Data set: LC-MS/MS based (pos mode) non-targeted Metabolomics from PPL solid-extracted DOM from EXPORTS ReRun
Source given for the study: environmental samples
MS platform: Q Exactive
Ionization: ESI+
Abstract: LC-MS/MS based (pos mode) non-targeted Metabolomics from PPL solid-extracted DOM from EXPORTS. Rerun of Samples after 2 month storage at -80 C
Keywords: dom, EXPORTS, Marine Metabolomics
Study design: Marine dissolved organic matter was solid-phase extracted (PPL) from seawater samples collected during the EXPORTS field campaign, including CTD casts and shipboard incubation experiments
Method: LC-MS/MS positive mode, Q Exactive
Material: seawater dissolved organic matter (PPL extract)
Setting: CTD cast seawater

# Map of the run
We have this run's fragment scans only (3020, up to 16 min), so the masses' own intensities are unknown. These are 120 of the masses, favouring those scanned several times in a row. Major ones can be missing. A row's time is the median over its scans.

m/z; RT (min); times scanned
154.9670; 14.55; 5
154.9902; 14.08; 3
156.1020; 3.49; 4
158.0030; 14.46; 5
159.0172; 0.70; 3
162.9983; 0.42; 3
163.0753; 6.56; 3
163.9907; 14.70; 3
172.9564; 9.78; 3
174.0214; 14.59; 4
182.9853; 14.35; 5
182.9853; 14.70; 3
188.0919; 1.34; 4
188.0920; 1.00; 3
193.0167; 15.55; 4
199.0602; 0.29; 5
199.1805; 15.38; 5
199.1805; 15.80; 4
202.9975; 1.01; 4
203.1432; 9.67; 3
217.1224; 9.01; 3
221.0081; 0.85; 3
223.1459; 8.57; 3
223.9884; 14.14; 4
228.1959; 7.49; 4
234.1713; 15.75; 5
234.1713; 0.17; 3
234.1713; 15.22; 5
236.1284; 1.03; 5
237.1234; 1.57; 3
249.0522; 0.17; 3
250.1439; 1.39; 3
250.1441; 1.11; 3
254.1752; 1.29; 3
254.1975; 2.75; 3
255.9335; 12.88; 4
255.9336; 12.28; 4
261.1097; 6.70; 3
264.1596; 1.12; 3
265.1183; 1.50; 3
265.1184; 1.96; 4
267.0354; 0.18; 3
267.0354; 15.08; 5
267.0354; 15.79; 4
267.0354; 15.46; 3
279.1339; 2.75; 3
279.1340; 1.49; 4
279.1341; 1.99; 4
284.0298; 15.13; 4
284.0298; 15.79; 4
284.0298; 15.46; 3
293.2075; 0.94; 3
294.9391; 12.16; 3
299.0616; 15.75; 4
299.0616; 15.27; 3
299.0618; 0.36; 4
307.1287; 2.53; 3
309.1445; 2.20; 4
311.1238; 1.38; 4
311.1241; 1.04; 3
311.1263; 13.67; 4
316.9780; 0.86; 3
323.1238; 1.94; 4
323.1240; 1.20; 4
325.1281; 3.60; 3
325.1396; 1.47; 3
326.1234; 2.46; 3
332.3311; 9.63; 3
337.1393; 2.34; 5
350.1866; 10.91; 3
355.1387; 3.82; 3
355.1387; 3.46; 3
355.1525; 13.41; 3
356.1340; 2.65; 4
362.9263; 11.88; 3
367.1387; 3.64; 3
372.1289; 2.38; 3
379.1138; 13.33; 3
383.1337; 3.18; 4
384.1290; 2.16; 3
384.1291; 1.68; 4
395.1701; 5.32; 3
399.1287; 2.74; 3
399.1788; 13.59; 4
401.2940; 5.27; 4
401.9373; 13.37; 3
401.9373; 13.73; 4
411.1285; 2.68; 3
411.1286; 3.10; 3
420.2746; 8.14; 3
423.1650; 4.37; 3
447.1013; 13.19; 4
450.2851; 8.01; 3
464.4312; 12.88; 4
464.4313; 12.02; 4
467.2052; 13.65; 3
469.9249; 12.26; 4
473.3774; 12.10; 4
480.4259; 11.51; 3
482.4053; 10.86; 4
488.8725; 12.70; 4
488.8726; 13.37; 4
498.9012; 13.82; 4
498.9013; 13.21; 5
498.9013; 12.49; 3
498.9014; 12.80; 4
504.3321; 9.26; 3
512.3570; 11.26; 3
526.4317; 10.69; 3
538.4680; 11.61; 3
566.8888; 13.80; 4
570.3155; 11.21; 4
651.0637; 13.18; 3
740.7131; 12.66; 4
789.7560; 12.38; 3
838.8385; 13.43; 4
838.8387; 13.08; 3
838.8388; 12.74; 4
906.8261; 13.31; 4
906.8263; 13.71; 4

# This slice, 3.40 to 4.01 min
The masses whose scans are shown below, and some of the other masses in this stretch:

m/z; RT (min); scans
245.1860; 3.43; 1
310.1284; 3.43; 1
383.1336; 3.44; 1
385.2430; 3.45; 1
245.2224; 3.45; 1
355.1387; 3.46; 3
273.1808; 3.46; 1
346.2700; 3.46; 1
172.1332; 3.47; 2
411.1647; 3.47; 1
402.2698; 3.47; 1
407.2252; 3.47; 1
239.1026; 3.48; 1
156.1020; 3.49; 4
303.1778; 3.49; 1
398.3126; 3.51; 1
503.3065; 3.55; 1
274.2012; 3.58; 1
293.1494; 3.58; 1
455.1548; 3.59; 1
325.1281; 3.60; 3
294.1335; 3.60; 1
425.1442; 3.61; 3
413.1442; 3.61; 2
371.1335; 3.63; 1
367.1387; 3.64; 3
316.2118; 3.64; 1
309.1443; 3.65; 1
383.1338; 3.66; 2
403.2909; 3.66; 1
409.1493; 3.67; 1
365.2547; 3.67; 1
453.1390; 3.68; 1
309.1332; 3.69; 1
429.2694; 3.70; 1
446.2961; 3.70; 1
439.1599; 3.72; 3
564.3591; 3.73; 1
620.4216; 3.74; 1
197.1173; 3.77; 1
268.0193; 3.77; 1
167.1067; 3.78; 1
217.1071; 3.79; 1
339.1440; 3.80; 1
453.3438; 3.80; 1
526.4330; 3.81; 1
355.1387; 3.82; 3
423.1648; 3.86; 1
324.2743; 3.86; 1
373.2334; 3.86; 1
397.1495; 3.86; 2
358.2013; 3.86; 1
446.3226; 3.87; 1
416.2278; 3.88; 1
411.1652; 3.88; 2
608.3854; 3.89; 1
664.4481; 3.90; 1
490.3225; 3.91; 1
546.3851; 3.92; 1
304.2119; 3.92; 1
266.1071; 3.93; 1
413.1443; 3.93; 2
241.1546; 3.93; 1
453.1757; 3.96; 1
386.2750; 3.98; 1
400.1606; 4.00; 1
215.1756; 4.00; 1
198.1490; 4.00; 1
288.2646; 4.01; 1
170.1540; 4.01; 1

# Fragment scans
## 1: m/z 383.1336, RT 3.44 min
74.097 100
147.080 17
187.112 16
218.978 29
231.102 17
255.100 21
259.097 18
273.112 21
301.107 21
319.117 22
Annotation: Precursor loses CH2O2 + H2O to 319.117. Likely formula C18H22O9 ([M+H]+, ion C18H23O9+).

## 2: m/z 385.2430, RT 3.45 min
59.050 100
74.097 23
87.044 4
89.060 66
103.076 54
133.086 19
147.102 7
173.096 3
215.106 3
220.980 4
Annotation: Fragments: 147.102 C7H15O3+, 133.086 C6H13O3+, 103.076 C5H11O2+, 89.060 C4H9O2+, 87.044 C4H7O2+, 59.050 C3H7O+. [M+H]+ of C17H36O9; best candidate, uncertain: COCCOCCOCCOCCOCCOCCOCCOCCO.
Ranked candidates for C17H36O9 [M+H]+:
COCCOCCOCCOCCOCCOCCOCCOCCO (69%)
something else (31%)

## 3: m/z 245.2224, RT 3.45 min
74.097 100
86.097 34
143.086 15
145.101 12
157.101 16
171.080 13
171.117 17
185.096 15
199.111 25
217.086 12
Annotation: Tentative composition C13H29N2O2+. This scan alone may not settle the call.

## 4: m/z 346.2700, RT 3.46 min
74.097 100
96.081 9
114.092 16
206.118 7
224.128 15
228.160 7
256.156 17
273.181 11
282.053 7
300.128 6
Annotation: Tentative composition C17H36N3O4+. This scan alone may not settle the call.

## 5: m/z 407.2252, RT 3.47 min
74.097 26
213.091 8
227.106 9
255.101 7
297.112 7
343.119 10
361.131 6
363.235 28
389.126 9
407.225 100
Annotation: Comes out with scan 2, and the two masses fit one molecule, C17H36O9, as [M+H]+ there and [M+Na]+ here. That would make the ion C17H36NaO9+.

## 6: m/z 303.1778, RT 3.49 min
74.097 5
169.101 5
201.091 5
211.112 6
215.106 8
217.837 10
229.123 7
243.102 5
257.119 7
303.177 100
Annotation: Composition C13H28NaO6+; not identified further. This ion alone may not settle the call.

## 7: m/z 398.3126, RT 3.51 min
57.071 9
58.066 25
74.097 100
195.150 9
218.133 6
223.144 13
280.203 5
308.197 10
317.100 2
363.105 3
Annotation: Small ions: 74.097 C4H12N+, 58.066 C3H8N+, 57.071 C4H9+. Formula: undetermined. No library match.

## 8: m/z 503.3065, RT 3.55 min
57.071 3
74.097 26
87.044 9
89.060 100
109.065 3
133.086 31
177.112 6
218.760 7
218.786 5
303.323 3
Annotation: Likely undecaethylene glycol, OCCOCCOCCOCCOCCOCCOCCOCCOCCOCCOCCO (C22H46O12, [M+H]+). Likely class: Organooxygen compounds.
Ranked candidates for C22H46O12 [M+H]+:
undecaethylene glycol, OCCOCCOCCOCCOCCOCCOCCOCCOCCOCCOCCO (83%)
something else (17%)

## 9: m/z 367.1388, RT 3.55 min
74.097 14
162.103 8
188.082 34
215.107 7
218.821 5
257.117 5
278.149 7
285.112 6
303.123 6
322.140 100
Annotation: Composition C18H23O8+; not identified further. This scan alone may not settle the call.

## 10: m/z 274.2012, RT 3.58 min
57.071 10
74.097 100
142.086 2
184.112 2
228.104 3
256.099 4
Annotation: Composition C14H28NO4+; not identified further. This scan alone may not settle the call.

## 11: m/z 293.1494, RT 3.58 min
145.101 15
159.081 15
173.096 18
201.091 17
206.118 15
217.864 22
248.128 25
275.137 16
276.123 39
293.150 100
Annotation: Precursor loses NH3 to 276.123, CH3NO to 248.128. Tentative composition C15H21N2O4+. This scan alone may not settle the call.

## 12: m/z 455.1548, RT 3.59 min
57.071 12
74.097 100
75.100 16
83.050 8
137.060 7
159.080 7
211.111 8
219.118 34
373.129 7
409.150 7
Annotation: Small ions: 83.050 C5H7O+, 74.097 C4H12N+. Formula: undetermined. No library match.

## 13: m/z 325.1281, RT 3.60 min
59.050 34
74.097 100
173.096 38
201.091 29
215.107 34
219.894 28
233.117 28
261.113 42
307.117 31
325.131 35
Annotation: Precursor loses H2O to 307.117, CH2O2 + H2O to 261.113. Fragment formulas: 261.113 C15H17O4+, 173.096 C12H13O+. Likely formula C16H20O7 ([M+H]+, ion C16H21O7+).

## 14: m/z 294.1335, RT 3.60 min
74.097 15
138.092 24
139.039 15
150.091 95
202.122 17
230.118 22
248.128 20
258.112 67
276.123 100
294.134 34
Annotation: Precursor loses H2O to 276.123, 2 H2O to 258.112, CH2O2 to 248.128, CH2O2 + H2O to 230.118. Likely formula C15H19NO5 ([M+H]+, ion C15H20NO5+).

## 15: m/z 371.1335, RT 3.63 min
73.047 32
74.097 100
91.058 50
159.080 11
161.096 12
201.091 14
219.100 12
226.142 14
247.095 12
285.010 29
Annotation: Tentative composition C17H23O9+. This scan alone may not settle the call. Some main peaks are unassigned, so the spectrum may be mixed.

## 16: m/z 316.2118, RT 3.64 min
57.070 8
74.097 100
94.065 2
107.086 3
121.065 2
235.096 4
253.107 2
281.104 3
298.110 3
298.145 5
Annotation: Tentative composition C16H30NO5+.

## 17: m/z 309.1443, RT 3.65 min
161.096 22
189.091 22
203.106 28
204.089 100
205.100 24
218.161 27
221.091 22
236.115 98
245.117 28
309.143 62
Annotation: Small ions: 161.096 C11H13O+. Formula: undetermined. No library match.

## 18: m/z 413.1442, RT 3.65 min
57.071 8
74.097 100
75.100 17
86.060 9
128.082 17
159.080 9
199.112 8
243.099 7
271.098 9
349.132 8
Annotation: Composition C19H25O10+; not identified further. This scan alone may not settle the call. Some main peaks are unassigned, so the spectrum may be mixed.

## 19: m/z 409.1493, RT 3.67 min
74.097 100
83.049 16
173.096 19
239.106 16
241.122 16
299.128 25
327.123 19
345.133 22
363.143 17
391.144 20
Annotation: Tentative composition C20H25O9+. This ion alone may not settle the call.

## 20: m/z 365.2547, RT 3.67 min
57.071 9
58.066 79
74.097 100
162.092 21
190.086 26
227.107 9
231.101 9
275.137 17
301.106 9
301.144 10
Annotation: Small ions: 162.092 C10H12NO+, 74.097 C4H12N+. Formula: undetermined. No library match.

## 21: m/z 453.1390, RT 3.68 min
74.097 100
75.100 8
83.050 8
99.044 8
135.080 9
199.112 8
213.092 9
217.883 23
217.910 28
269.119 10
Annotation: Small ions: 99.044 C5H7O2+, 83.050 C5H7O+, 74.097 C4H12N+. Formula: undetermined. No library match.

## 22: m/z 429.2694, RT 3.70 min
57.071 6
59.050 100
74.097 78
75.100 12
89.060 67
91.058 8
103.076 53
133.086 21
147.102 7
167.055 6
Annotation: [M+H]+ of C19H40O10; best candidate, uncertain: nonaethylene glycol monomethyl ether, COCCOCCOCCOCCOCCOCCOCCOCCOCCO. Likely class: Organooxygen compounds.
Ranked candidates for C19H40O10 [M+H]+:
nonaethylene glycol monomethyl ether, COCCOCCOCCOCCOCCOCCOCCOCCOCCO (67%)
something else (33%)

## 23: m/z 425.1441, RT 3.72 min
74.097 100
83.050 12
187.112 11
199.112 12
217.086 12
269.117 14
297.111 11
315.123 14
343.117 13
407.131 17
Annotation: Tentative composition C20H25O10+. This scan alone may not settle the call.

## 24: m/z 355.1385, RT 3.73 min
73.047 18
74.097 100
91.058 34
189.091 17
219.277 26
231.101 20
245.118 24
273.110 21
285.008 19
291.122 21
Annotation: Composition C17H23O8+; not identified further. This ion alone may not settle the call.

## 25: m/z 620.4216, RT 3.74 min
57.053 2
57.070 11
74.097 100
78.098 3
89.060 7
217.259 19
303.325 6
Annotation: Small ions: 89.060 C4H9O2+, 74.097 C4H12N+, 57.070 C4H9+. Formula: undetermined. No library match.

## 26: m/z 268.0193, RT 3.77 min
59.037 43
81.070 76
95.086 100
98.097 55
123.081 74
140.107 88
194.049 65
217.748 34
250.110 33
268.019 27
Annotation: Formula: undetermined. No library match.

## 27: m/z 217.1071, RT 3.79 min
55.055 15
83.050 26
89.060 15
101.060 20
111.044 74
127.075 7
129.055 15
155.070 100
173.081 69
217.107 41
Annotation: Precursor loses C6H10O5 to 55.055. Likely formula C10H16O5 ([M+H]+, ion C10H17O5+).

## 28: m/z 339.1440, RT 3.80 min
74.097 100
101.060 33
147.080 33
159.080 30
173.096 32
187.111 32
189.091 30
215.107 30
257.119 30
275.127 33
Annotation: Precursor loses C6H12O6 to 159.080. Likely formula C17H22O7 ([M+H]+, ion C17H23O7+).

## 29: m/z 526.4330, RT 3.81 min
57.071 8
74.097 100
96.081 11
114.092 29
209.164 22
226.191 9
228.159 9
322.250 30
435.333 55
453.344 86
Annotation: Small ions: 114.092 C6H12NO+, 96.081 C6H10N+, 74.097 C4H12N+, 57.071 C4H9+. Formula: undetermined. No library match.

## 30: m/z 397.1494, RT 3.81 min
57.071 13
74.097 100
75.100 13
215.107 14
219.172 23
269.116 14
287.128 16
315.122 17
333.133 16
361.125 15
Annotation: Composition C19H25O9+; not identified further. This scan alone may not settle the call.

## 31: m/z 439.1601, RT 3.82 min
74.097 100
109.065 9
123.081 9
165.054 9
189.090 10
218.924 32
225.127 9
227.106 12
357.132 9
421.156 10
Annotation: Tentative composition C21H27O10+. This scan alone may not settle the call. Some main peaks are unassigned, so the spectrum may be mixed.

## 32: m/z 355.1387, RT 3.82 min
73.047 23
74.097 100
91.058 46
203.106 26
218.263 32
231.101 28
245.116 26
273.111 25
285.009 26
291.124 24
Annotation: Precursor loses CH2O2 + H2O to 291.124. Likely formula C17H22O8 ([M+H]+, ion C17H23O8+).

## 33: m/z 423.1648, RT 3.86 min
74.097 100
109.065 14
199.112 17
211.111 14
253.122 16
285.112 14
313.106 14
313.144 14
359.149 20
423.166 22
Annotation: Precursor loses CH2O2 + H2O to 359.149. Tentative composition C21H27O9+. This scan alone may not settle the call.

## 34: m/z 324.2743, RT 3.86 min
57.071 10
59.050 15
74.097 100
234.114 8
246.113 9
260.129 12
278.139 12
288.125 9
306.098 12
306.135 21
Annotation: Tentative composition C16H38NO5+.

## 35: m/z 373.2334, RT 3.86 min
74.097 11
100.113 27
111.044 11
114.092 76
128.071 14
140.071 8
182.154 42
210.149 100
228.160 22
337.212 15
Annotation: Tentatively O=C(O)CCCCC(=O)NCCCCCCNC(=O)CCCCC(=O)O or a related isomer (C18H32N2O6, [M+H]+). Likely class: Carboxylic acids and derivatives.
Ranked candidates for C18H32N2O6 [M+H]+:
O=C(O)CCCCC(=O)NCCCCCCNC(=O)CCCCC(=O)O (25%)
something else (75%)

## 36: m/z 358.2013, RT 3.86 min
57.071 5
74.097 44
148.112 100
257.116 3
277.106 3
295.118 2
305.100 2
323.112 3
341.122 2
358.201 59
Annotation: Tentative composition C21H28NO4+.

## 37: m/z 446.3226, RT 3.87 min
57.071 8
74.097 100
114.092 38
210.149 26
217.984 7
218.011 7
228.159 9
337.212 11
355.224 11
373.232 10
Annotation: Tentatively O=C(O)CCCCCC(=O)NCCCCCCCCNC(=O)CCCCCC(=O)O or a related isomer (C22H40N2O6, [M+NH4]+). Likely class: Fatty Acyls.

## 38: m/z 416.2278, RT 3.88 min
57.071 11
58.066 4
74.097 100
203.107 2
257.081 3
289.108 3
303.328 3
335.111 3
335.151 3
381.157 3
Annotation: Tentative composition C20H34NO8+. This spectrum alone may not be enough to confirm it.

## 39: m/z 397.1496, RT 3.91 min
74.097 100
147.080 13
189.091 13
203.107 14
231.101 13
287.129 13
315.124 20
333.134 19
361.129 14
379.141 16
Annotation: Precursor loses H2O to 379.141, 2 H2O to 361.129, CH2O2 + H2O to 333.134. Likely formula C19H24O9 ([M+H]+, ion C19H25O9+).

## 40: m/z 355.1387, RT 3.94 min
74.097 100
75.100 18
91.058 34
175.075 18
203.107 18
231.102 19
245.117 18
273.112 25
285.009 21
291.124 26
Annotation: Precursor loses CH2O2 + H2O to 291.124, C6H12O6 to 175.075. Assigned ions: 291.124 C16H19O5+, 231.102 C14H15O3+, 175.075 C11H11O2+. Likely formula C17H22O8 ([M+H]+, ion C17H23O8+).

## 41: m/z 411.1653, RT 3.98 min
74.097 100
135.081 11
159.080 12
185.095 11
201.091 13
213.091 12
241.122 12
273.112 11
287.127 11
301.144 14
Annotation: Likely formula C20H26O9 ([M+H]+, ion C20H27O9+).

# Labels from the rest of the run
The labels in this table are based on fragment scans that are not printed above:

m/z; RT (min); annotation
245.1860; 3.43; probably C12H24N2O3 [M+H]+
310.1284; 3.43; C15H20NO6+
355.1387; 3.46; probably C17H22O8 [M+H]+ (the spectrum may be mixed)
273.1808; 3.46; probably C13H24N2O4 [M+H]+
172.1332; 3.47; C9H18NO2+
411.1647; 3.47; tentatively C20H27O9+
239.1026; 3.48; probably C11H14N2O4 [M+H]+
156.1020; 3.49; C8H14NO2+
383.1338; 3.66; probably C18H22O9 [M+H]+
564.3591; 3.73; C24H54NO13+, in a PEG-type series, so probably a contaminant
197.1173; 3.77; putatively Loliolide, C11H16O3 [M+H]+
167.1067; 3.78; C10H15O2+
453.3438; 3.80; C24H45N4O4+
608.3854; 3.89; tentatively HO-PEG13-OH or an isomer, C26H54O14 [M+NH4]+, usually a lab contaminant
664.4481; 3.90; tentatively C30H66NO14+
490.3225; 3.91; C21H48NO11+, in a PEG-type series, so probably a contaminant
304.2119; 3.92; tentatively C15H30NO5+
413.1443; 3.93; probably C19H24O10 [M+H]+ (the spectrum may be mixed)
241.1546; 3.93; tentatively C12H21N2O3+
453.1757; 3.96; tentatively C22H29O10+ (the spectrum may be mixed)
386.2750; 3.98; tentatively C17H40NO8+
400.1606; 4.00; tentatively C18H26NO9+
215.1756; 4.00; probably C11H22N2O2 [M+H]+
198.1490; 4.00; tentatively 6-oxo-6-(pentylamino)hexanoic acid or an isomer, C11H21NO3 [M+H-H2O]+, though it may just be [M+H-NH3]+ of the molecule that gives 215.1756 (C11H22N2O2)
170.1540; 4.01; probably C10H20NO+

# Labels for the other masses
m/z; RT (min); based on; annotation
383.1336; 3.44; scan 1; probably C18H22O9 [M+H]+
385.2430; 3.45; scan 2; tentatively COCCOCCOCCOCCOCCOCCOCCOCCO, C17H36O9 [M+H]+, usually a lab contaminant
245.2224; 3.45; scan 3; tentatively C13H29N2O2+
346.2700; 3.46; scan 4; tentatively C17H36N3O4+
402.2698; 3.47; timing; probably [M+NH4]+ of the molecule that gives 385.2430 (tentatively COCCOCCOCCOCCOCCOCCOCCOCCO), usually a lab contaminant
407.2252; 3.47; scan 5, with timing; probably [M+Na]+ of the molecule that gives 385.2430 (tentatively COCCOCCOCCOCCOCCOCCOCCOCCO), usually a lab contaminant
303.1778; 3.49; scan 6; probably C13H28NaO6+
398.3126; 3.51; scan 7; unknown
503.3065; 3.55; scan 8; likely undecaethylene glycol, C22H46O12 [M+H]+, usually a lab contaminant
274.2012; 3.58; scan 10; probably C14H28NO4+
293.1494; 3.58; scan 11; tentatively C15H21N2O4+
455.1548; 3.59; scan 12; unknown
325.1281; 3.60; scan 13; probably C16H20O7 [M+H]+
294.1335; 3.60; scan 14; probably C15H19NO5 [M+H]+
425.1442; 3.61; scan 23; tentatively C20H25O10+
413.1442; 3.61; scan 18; probably C19H25O10+ (the spectrum may be mixed)
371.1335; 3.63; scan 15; tentatively C17H23O9+ (the spectrum may be mixed)
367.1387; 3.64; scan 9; probably C18H23O8+
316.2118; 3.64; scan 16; tentatively C16H30NO5+
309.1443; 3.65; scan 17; unknown
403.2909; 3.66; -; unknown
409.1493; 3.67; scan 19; tentatively C20H25O9+
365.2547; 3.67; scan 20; unknown
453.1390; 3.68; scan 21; unknown
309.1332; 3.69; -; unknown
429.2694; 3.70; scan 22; tentatively nonaethylene glycol monomethyl ether, C19H40O10 [M+H]+, usually a lab contaminant
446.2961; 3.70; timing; probably [M+NH4]+ of the molecule that gives 429.2694 (tentatively nonaethylene glycol monomethyl ether), usually a lab contaminant
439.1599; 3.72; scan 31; tentatively C21H27O10+ (the spectrum may be mixed)
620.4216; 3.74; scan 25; unknown
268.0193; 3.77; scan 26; unknown
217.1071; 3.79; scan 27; probably C10H16O5 [M+H]+
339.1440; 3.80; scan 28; probably C17H22O7 [M+H]+
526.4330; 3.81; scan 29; unknown
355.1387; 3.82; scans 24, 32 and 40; probably C17H22O8 [M+H]+
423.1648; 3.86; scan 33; tentatively C21H27O9+
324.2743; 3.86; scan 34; tentatively C16H38NO5+
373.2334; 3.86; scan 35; tentatively O=C(O)CCCCC(=O)NCCCCCCNC(=O)CCCCC(=O)O or an isomer, C18H32N2O6 [M+H]+, usually a lab contaminant
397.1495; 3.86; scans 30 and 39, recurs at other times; probably C19H24O9 [M+H]+ (perhaps background, or a peak's tail)
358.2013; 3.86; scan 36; tentatively C21H28NO4+
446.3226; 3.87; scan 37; tentatively O=C(O)CCCCCC(=O)NCCCCCCCCNC(=O)CCCCCC(=O)O or an isomer, C22H40N2O6 [M+NH4]+
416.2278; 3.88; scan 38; tentatively C20H34NO8+
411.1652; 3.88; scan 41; probably C20H26O9 [M+H]+
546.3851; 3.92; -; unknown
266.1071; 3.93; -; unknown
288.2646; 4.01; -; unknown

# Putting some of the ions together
- At 3.45 min, 3 masses probably come from one molecule, tentatively COCCOCCOCCOCCOCCOCCOCCOCCO (C17H36O9), usually a lab contaminant: 385.2430 [M+H]+, 407.2252 [M+Na]+ and 402.2698 [M+NH4]+.
- At 3.70 min, 2 masses probably come from one molecule, tentatively nonaethylene glycol monomethyl ether (C19H40O10), usually a lab contaminant: 429.2694 [M+H]+ and 446.2961 [M+NH4]+.